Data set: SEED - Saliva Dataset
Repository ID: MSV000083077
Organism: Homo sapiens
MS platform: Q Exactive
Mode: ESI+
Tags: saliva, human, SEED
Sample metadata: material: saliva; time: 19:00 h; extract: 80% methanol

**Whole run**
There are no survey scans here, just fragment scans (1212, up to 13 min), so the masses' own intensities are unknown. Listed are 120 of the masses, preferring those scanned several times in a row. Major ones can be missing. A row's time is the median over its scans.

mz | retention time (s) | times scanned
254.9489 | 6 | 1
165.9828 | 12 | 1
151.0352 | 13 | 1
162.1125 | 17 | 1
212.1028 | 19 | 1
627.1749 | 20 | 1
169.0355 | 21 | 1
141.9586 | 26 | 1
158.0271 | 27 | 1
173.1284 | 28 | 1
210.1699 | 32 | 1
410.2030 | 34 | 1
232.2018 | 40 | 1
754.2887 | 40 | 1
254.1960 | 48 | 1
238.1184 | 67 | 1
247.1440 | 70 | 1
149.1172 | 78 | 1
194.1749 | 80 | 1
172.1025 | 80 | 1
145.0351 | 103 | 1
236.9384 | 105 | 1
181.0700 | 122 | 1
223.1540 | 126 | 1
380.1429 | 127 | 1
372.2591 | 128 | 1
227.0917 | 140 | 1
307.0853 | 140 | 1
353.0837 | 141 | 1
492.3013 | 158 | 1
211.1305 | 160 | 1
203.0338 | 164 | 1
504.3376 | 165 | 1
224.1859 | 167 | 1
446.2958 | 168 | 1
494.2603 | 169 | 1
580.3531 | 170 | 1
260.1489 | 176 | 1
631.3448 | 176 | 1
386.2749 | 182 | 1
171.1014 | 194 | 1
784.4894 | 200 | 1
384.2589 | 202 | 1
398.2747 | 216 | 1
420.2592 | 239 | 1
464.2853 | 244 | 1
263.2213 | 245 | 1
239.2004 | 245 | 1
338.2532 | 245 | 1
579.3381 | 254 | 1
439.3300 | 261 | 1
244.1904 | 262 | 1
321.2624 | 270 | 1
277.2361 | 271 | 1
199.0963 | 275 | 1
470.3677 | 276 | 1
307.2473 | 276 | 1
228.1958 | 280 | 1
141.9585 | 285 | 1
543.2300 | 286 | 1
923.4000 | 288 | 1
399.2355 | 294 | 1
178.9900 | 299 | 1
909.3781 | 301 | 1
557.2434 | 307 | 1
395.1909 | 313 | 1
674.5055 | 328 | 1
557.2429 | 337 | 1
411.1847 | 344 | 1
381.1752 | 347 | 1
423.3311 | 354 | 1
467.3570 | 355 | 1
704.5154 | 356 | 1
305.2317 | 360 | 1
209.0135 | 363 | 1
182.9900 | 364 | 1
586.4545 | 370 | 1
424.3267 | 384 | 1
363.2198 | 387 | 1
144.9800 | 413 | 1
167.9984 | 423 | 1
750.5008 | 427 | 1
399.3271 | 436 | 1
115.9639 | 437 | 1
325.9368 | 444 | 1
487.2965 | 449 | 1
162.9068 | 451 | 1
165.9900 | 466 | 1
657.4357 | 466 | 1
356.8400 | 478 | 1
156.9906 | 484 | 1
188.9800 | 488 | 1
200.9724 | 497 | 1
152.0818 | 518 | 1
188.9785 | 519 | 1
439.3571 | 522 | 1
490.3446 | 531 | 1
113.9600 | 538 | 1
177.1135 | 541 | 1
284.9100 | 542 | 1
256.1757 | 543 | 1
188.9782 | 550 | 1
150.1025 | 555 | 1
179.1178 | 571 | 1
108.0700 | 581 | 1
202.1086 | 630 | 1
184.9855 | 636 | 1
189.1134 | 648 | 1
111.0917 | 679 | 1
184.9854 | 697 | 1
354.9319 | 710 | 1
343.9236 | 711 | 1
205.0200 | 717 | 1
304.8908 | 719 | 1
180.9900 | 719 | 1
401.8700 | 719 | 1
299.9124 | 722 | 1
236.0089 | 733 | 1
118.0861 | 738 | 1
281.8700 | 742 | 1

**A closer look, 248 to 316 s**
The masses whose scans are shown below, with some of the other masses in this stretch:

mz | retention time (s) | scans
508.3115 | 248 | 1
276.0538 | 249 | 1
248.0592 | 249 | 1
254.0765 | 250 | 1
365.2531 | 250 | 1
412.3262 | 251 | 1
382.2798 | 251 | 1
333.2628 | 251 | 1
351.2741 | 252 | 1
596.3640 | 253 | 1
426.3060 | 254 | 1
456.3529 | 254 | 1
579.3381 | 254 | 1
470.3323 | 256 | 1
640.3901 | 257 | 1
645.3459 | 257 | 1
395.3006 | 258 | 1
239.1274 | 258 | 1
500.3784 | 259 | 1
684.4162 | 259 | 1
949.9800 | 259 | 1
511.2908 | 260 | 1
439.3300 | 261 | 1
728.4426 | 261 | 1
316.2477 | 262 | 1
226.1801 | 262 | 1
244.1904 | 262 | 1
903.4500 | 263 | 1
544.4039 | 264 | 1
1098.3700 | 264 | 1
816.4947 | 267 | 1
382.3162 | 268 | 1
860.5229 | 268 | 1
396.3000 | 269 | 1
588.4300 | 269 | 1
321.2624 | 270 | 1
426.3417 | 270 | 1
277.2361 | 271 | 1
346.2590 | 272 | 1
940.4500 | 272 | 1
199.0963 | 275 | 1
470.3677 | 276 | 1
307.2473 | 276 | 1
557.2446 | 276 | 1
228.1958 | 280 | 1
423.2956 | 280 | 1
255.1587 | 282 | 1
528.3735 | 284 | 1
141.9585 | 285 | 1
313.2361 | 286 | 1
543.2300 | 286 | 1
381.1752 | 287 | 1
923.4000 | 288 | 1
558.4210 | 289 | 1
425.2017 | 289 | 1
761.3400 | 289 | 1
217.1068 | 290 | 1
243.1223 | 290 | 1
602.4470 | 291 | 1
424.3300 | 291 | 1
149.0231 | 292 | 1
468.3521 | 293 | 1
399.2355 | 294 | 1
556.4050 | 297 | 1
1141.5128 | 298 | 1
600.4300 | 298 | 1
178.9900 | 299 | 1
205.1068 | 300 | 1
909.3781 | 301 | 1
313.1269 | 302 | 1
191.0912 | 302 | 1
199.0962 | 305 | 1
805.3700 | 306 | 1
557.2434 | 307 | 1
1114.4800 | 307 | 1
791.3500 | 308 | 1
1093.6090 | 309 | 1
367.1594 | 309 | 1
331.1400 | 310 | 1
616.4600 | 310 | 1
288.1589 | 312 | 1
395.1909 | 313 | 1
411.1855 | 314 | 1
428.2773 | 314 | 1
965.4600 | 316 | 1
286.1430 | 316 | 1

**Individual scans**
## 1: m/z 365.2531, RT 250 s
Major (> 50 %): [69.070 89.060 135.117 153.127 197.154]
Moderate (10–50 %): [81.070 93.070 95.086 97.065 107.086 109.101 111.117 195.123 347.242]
Fragments: 197.154 C12H21O2+, 153.127 C10H17O+. [M+H]+ of C18H36O7; a weak lead is O=C(CCCCCCCCCO)OCCOCCOCCOCCO or something close to it. Estimated probability 0.50.
Chance of each structure for C18H36O7 [M+H]+: O=C(CCCCCCCCCO)OCCOCCOCCOCCO (0.32) | other (0.68)

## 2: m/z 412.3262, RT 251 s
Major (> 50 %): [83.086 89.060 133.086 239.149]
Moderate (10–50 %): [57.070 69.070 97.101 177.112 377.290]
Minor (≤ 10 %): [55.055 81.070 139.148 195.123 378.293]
Assigned ions: 89.060 C4H9O2+, 83.086 C6H11+. Ion C20H46NO7+, likely [M+NH4]+ of C20H42O7; structure open. Estimated probability 0.99. Likely class: Organooxygen compounds.
Chance of each structure for C20H42O7 [M+NH4]+: OCCCCCCCCCCOCCOCCOCCOCCOCCO (in silico) (0.09) | CCCCCCCCC(O)COCCOCCOCCOCCOCCO (0.07) | other (0.84)

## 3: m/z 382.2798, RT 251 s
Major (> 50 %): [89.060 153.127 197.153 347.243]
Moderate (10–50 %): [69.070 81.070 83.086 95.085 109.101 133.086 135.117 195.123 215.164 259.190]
Comes out with scan 1, and together they fit one molecule, C18H36O7, as [M+H]+ there and [M+NH4]+ here. So this ion is probably C18H40NO7+.
Chance of each structure for C18H36O7 [M+NH4]+: O=C(CCCCCCCCCO)OCCOCCOCCOCCO (0.28) | other (0.72)

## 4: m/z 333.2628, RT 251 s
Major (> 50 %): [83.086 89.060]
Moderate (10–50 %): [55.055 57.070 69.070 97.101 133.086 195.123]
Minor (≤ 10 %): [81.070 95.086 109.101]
Fragment formulas: 195.123 C8H19O5+, 83.086 C6H11+. Ion C18H37O5+, likely [M+H]+ of C18H36O5; structure open. Estimated probability 0.92.
Chance of each structure for C18H36O5 [M+H]+: C=CCCCCCCCCOCCOCCOCCOCCO (in silico) (0.10) | other (0.90)

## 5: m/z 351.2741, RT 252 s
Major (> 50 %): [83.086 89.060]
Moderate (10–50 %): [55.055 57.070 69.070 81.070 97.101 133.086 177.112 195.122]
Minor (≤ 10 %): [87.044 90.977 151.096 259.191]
Assigned ions: 195.122 C8H19O5+, 133.086 C6H13O3+, 89.060 C4H9O2+, 83.086 C6H11+, 69.070 C5H9+, 55.055 C4H7+. Ion C18H39O6+, likely [M+H]+ of C18H38O6; structure open. Estimated probability 0.99. Likely class: Organooxygen compounds.
Chance of each structure for C18H38O6 [M+H]+: OCCCCCCCCCCOCCOCCOCCOCCO (in silico) (0.16) | 1-[2-[2-[2-(2-hydroxyethoxy)ethoxy]ethoxy]ethoxy]decan-2-ol, CCCCCCCCC(O)COCCOCCOCCOCCO (0.03) | other (0.81)

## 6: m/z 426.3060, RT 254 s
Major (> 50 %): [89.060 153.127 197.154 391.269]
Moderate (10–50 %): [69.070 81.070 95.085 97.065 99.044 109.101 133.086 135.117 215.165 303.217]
Peaks explained: 391.269 C20H39O7+, 197.154 C12H21O2+, 153.127 C10H17O+, 135.117 C10H15+, 133.086 C6H13O3+, 89.060 C4H9O2+. Ion C20H44NO8+, likely [M+NH4]+ of C20H40O8; structure open. Estimated probability 0.97.
Chance of each structure for C20H40O8 [M+NH4]+: O=C(CCCCCCCCCO)OCCOCCOCCOCCOCCO (in silico) (0.11) | other (0.89)

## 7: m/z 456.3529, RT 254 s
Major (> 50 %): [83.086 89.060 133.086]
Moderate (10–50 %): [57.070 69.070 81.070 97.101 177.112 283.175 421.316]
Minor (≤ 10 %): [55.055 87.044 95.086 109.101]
Assigned product ions: 89.060 C4H9O2+, 83.086 C6H11+. Ion C22H50NO8+, likely [M+NH4]+ of C22H46O8; structure open. Estimated probability 1.00.

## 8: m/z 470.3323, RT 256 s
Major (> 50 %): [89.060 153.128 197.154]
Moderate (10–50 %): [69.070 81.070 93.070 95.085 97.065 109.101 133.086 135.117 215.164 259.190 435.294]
Fragment formulas: 197.154 C12H21O2+, 153.128 C10H17O+. Ion C22H48NO9+, likely [M+NH4]+ of C22H44O9; structure open. Estimated probability 0.97.
Chance of each structure for C22H44O9 [M+NH4]+: O=C(CCCCCCCCCO)OCCOCCOCCOCCOCCOCCO (in silico) (0.12) | other (0.88)

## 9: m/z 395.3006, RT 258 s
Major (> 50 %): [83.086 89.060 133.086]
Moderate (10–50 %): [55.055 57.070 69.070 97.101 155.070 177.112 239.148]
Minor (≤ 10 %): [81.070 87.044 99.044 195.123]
Fragments: 239.148 C10H23O6+, 133.086 C6H13O3+, 89.060 C4H9O2+, 83.086 C6H11+. Ion C20H43O7+, likely [M+H]+ of C20H42O7; structure open. Estimated probability 0.99.
Chance of each structure for C20H42O7 [M+H]+: OCCCCCCCCCCOCCOCCOCCOCCOCCO (in silico) (0.16) | CCCCCCCCC(O)COCCOCCOCCOCCOCCO (0.04) | other (0.80)

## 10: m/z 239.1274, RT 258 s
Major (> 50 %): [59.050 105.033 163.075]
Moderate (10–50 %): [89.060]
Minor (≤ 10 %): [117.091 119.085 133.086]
Ion C13H19O4+, likely [M+H]+ of C13H18O4; structure open. Estimated probability 0.98.
Chance of each structure for C13H18O4 [M+H]+: 2-[2-(2-methoxyethoxy)ethoxy]-1-phenylethanone, COCCOCCOCC(=O)c1ccccc1 (0.14) | 1-(2-hydroxypropoxy)propan-2-yl benzoate, CC(O)COCC(C)OC(=O)c1ccccc1 (0.09) | other (0.77)

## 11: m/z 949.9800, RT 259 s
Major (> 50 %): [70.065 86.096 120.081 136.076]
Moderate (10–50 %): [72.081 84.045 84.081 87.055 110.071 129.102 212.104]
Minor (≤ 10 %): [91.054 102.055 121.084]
By mass alone: 136.076 C8H10NO+, 120.081 C8H10N+, 110.071 C5H8N3+, 86.096 C5H12N+, 70.065 C4H8N+.

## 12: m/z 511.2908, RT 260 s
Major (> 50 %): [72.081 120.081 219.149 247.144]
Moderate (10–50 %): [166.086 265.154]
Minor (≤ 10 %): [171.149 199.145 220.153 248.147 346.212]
Assigned ions: 265.154 C14H21N2O3+, 247.144 C14H19N2O2+, 219.149 C13H19N2O+, 166.086 C9H12NO2+, 120.081 C8H10N+, 72.081 C4H10N+. [M+H]+ of C28H38N4O5; probably Bilaid A, CC(C)C(NC(=O)C(N)Cc1ccccc1)C(=O)NC(C(=O)NC(Cc1ccccc1)C(=O)O)C(C)C or a near isomer. Estimated probability 0.72.

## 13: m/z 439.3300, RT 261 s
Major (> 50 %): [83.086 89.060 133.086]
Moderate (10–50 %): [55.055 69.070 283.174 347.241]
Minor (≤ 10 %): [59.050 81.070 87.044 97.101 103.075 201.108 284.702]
By mass alone: 133.086 C6H13O3+, 89.060 C4H9O2+, 83.086 C6H11+, 81.070 C6H9+, 69.070 C5H9+.

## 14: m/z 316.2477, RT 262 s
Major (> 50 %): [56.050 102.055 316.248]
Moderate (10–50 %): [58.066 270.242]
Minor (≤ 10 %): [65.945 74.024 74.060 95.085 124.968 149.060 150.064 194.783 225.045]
Assigned product ions: 102.055 C4H8NO2+, 56.050 C3H6N+. The ion is C17H34NO4+. Estimated probability 1.00. Likely class: Carboxylic acids and derivatives.

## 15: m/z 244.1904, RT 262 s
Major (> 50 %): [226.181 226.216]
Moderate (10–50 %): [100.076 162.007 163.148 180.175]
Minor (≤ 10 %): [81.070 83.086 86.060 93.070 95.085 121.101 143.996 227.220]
Fragments: 226.181 C13H24NO2+, 180.175 C12H22N+. Ion C13H26NO3+, likely [M+H]+ of C13H25NO3; structure open. Estimated probability 0.97.
Chance of each structure for C13H25NO3 [M+H]+: 13-amino-13-oxotridecanoic acid, NC(=O)CCCCCCCCCCCC(=O)O (in silico) (0.09) | N-Undecanoylglycine, CCCCCCCCCCC(=O)NCC(=O)O (0.05) | other (0.86)

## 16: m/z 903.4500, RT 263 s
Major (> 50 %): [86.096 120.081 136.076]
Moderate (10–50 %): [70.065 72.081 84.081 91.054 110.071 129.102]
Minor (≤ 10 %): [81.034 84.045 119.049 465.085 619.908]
By mass alone: 136.076 C8H10NO+, 120.081 C8H10N+, 86.096 C5H12N+, 72.081 C4H10N+, 70.065 C4H8N+.

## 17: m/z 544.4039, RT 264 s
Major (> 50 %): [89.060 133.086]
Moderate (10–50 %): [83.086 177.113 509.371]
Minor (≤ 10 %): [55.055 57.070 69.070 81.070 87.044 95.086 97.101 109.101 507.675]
Fragments: 177.113 C8H17O4+, 133.086 C6H13O3+, 89.060 C4H9O2+, 83.086 C6H11+. Ion C26H58NO10+, likely [M+NH4]+ of C26H54O10; structure open. Estimated probability 0.99.
Chance of each structure for C26H54O10 [M+NH4]+: CCCCCCCCC(O)COCCOCCOCCOCCOCCOCCOCCOCCO (0.34) | OCCCCCCCCCCOCCOCCOCCOCCOCCOCCOCCOCCO (in silico) (0.05) | other (0.61)

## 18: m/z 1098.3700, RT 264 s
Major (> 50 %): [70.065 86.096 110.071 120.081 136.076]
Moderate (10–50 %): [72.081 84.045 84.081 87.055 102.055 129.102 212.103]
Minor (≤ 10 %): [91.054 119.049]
By mass alone: 136.076 C8H10NO+, 120.081 C8H10N+, 110.071 C5H8N3+, 86.096 C5H12N+, 70.065 C4H8N+.

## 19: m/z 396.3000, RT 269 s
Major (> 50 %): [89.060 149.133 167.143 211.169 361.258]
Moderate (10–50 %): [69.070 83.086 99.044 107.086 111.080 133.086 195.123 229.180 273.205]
By mass alone: 167.143 C11H19O+, 149.133 C11H17+, 133.086 C6H13O3+, 89.060 C4H9O2+, 83.086 C6H11+.

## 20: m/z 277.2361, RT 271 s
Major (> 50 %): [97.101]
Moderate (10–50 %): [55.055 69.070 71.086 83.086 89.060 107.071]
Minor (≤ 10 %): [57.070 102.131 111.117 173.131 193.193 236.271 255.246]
Peaks explained: 97.101 C7H13+, 83.086 C6H11+, 55.055 C4H7+. Tentative composition C15H33O4+. Estimated probability 0.51.

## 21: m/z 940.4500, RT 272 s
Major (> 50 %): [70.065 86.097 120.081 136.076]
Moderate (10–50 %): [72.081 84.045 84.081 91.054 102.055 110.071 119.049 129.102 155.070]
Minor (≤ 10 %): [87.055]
By mass alone: 136.076 C8H10NO+, 120.081 C8H10N+, 86.097 C5H12N+, 72.081 C4H10N+, 70.065 C4H8N+.

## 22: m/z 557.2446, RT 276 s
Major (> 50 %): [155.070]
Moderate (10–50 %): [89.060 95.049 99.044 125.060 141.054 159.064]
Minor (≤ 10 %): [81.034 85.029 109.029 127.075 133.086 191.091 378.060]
Fragment formulas: 155.070 C8H11O3+, 99.044 C5H7O2+. The ion is C23H41O15+. Estimated probability 0.97.

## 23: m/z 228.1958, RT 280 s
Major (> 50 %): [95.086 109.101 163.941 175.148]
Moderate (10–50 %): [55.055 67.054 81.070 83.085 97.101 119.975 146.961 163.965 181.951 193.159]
Peaks explained: 175.148 C13H19+, 109.101 C8H13+, 95.086 C7H11+. The ion is C13H26NO2+. Estimated probability 1.00.

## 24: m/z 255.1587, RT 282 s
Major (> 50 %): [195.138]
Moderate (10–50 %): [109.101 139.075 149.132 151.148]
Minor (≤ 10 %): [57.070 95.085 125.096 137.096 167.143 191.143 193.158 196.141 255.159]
Fragment formulas: 195.138 C12H19O2+, 149.132 C11H17+, 139.075 C8H11O2+, 109.101 C8H13+. The ion is C14H23O4+. Estimated probability 0.99.

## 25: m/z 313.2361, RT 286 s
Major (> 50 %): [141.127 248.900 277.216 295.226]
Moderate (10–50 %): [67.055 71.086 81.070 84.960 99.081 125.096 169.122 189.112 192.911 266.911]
Assigned ions: 295.226 C18H31O3+, 277.216 C18H29O2+, 141.127 C9H17O+, 71.086 C5H11+. Tentative composition C18H33O4+. Estimated probability 0.72.
Chance of each structure for C18H32O4 [M+H]+: CCCCCC(=O)CCCC(=O)CCCCCCCC(=O)O (in silico) (0.09) | other (0.91)

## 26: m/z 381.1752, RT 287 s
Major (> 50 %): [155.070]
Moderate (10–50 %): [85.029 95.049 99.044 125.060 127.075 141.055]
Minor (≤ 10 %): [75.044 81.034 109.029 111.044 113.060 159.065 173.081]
Peaks explained: 155.070 C8H11O3+, 141.055 C7H9O3+, 125.060 C7H9O2+, 99.044 C5H7O2+, 95.049 C6H7O+, 85.029 C4H5O2+. The ion is C16H29O10+. Estimated probability 0.98.

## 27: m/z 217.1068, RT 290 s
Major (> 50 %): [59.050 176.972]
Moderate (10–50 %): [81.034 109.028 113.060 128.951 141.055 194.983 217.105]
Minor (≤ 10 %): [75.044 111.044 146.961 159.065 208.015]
Assigned product ions: 141.055 C7H9O3+, 59.050 C3H7O+. The ion is C10H17O5+. Possibly formed in the source. Estimated probability 0.93.

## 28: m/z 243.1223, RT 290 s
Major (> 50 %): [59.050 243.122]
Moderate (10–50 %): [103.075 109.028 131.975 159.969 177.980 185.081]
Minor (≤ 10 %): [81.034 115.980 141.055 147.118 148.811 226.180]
Fragment formulas: 185.081 C9H13O4+, 109.028 C6H5O2+, 59.050 C3H7O+. The ion is C12H19O5+. Estimated probability 0.99.

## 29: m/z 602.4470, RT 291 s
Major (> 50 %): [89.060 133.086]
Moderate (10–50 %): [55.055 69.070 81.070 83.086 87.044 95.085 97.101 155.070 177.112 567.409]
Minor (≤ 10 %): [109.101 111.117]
Fragments: 133.086 C6H13O3+, 97.101 C7H13+, 89.060 C4H9O2+. Ion C29H64NO11+, likely [M+NH4]+ of C29H60O11; structure open. Estimated probability 0.95.
Chance of each structure for C29H60O11 [M+NH4]+: CCCCCCCCCCCCC(OO)OCCOCCOCCOCCOCCOCCOCCOCCO (0.17) | OCCCCCCCCCCCOCCOCCOCCOCCOCCOCCOCCOCCOCCO (in silico) (0.12) | CCCCCCCCCC(O)COCCOCCOCCOCCOCCOCCOCCOCCOCCO (0.07) | other (0.64)

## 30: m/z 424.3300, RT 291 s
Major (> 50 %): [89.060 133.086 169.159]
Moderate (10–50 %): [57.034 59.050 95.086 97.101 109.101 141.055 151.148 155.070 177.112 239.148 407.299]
By mass alone: 169.159 C11H21O+, 155.070 C8H11O3+, 133.086 C6H13O3+, 95.086 C7H11+, 89.060 C4H9O2+.

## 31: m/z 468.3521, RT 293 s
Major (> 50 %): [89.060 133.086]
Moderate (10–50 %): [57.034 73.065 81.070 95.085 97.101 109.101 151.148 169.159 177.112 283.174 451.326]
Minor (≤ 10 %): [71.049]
Ranked ion formulas (unconfirmed): C23H50NO8+ 0.63. Top candidate: [M+NH4]+ of C23H46O8. If C23H50NO8+: assigned ions: 133.086 C6H13O3+, 89.060 C4H9O2+. Mass differences fit NH3 to 451.326.

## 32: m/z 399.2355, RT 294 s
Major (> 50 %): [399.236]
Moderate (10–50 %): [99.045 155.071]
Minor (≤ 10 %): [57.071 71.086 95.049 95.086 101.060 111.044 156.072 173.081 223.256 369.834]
By mass alone: 173.081 C8H13O4+, 155.071 C8H11O3+, 111.044 C6H7O2+, 101.060 C5H9O2+, 95.049 C6H7O+.

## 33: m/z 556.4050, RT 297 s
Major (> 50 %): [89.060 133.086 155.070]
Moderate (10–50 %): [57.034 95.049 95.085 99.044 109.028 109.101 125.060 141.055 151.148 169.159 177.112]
Ranked ion formulas (unconfirmed): C27H58NO10+ 0.47. By mass alone: 169.159 C11H21O+, 155.070 C8H11O3+, 133.086 C6H13O3+, 95.085 C7H11+, 89.060 C4H9O2+.

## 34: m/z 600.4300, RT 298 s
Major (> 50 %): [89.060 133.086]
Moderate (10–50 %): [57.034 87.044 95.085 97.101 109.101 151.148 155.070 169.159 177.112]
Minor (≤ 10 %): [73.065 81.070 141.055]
By mass alone: 169.159 C11H21O+, 155.070 C8H11O3+, 133.086 C6H13O3+, 95.085 C7H11+, 89.060 C4H9O2+.

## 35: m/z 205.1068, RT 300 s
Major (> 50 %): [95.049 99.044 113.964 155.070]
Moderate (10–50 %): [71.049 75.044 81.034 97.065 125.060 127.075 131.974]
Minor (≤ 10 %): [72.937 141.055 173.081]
Peaks explained: 99.044 C5H7O2+, 95.049 C6H7O+. The ion is C9H17O5+. Estimated probability 0.99.

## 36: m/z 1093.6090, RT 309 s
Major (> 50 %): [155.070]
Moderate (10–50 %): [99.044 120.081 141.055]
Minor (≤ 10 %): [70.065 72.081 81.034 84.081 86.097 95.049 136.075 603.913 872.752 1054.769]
By mass alone: 155.070 C8H11O3+, 141.055 C7H9O3+, 120.081 C8H10N+, 99.044 C5H7O2+, 86.097 C5H12N+.

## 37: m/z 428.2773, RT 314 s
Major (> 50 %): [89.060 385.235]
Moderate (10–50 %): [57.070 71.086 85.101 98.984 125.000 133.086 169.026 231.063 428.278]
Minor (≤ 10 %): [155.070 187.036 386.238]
Ranked ion formulas (unconfirmed): C19H43NO7P+ 0.80. Top candidate: [M+H]+ of C19H42NO7P. If C19H43NO7P+: fragment formulas: 385.235 C17H38O7P+, 231.063 C6H16O7P+, 133.086 C6H13O3+, 89.060 C4H9O2+.

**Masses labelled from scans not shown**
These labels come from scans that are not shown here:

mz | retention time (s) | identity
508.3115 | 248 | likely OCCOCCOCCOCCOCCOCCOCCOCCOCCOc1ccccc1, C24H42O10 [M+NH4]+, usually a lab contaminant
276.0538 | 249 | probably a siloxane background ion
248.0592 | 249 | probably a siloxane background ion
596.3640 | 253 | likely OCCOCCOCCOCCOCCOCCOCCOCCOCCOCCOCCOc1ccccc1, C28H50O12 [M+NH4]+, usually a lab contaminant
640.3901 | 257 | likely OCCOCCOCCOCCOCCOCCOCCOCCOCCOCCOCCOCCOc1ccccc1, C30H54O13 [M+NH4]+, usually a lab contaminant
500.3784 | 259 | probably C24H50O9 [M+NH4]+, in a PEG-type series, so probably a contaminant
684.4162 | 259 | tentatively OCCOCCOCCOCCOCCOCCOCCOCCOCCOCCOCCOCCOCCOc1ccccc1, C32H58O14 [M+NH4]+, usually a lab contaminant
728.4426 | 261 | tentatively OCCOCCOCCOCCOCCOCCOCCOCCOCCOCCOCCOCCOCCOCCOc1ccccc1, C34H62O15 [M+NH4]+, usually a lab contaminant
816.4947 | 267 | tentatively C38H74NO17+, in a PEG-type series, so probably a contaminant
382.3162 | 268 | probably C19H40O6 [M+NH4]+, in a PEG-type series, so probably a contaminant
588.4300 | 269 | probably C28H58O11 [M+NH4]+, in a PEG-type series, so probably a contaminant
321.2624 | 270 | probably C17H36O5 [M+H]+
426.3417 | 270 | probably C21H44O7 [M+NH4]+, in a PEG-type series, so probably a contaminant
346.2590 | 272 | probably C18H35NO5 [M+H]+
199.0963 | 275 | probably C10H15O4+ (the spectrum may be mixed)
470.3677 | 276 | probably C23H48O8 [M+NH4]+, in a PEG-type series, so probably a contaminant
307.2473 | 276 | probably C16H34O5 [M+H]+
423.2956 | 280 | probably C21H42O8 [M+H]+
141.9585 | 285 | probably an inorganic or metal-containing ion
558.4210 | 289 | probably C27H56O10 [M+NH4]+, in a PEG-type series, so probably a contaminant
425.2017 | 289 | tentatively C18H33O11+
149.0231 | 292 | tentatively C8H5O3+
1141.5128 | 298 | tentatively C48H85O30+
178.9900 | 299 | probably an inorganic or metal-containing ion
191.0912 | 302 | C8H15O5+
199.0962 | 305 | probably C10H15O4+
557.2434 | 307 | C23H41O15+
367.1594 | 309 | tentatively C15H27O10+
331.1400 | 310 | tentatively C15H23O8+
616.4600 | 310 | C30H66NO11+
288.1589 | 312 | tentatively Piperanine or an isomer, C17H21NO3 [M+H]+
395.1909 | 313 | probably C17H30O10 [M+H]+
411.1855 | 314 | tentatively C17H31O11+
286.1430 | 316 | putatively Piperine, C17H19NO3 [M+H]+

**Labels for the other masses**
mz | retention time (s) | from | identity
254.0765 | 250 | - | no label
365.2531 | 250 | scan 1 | tentatively O=C(CCCCCCCCCO)OCCOCCOCCOCCO or an isomer, C18H36O7 [M+H]+, usually a lab contaminant
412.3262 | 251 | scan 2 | probably C20H42O7 [M+NH4]+, in a PEG-type series, so probably a contaminant
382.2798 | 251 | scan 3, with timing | probably [M+NH4]+ of the molecule that gives 365.2531 (tentatively O=C(CCCCCCCCCO)OCCOCCOCCOCCO or an isomer), usually a lab contaminant
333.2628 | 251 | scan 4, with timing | probably [M+H-H2O]+ of the molecule that gives 351.2741 (C18H38O6)
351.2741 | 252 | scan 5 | probably C18H38O6 [M+H]+
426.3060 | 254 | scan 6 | probably C20H40O8 [M+NH4]+, in a PEG-type series, so probably a contaminant
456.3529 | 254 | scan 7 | probably C22H46O8 [M+NH4]+, in a PEG-type series, so probably a contaminant
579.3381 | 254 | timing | probably [M+H]+ of the molecule that gives 596.3640 (likely OCCOCCOCCOCCOCCOCCOCCOCCOCCOCCOCCOc1ccccc1), usually a lab contaminant
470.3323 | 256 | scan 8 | probably C22H44O9 [M+NH4]+, in a PEG-type series, so probably a contaminant
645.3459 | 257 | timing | probably [M+Na]+ of the molecule that gives 640.3901 (C30H54O13), usually a lab contaminant
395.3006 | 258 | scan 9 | probably C20H42O7 [M+H]+
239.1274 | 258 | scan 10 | probably C13H18O4 [M+H]+
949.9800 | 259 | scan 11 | no label
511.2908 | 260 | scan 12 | likely Bilaid A or an isomer, C28H38N4O5 [M+H]+
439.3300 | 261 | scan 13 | no label
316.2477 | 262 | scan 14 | C17H34NO4+
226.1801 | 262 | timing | probably [M+H-H2O]+ of the molecule that gives 244.1904 (C13H25NO3)
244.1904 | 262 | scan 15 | probably C13H25NO3 [M+H]+
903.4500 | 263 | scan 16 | no label
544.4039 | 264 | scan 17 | probably C26H54O10 [M+NH4]+, in a PEG-type series, so probably a contaminant
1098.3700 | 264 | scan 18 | no label
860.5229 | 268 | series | probably an ethoxylated polymer, one of a series with steps of C2H4O
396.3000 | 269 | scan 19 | no label
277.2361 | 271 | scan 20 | tentatively C15H33O4+
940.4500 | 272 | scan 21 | no label
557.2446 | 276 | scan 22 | C23H41O15+
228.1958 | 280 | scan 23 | C13H26NO2+
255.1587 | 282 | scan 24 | C14H23O4+
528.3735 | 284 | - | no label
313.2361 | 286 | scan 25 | tentatively C18H33O4+
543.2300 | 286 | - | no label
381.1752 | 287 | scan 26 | C16H29O10+
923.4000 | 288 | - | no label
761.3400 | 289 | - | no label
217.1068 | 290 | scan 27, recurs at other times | C10H17O5+ (perhaps background, or a peak's tail)
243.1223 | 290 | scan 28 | C12H19O5+
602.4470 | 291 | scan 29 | probably C29H60O11 [M+NH4]+, in a PEG-type series, so probably a contaminant
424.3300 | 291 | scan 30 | no label
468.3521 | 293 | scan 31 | no label
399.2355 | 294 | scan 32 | no label
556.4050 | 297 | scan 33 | no label
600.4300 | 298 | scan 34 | no label
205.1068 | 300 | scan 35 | C9H17O5+
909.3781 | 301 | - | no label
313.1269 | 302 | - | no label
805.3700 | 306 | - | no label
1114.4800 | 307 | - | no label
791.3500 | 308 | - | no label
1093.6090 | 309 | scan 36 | no label
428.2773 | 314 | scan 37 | no label
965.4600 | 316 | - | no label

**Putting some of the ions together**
- At 250 s, 2 masses probably come from one molecule, tentatively O=C(CCCCCCCCCO)OCCOCCOCCOCCO or an isomer (C18H36O7), usually a lab contaminant: 365.2531 [M+H]+ and 382.2798 [M+NH4]+.
- At 252 s, 2 masses probably come from one molecule, C18H38O6: 351.2741 [M+H]+ and 333.2628 [M+H-H2O]+.
- At 253 s, 2 masses probably come from one molecule, likely OCCOCCOCCOCCOCCOCCOCCOCCOCCOCCOCCOc1ccccc1 (C28H50O12), usually a lab contaminant: 596.3640 [M+NH4]+ and 579.3381 [M+H]+.
- At 257 s, 2 masses probably come from one molecule, likely OCCOCCOCCOCCOCCOCCOCCOCCOCCOCCOCCOCCOc1ccccc1 (C30H54O13), usually a lab contaminant: 640.3901 [M+NH4]+ and 645.3459 [M+Na]+.
- At 262 s, 2 masses probably come from one molecule, C13H25NO3: 244.1904 [M+H]+ and 226.1801 [M+H-H2O]+.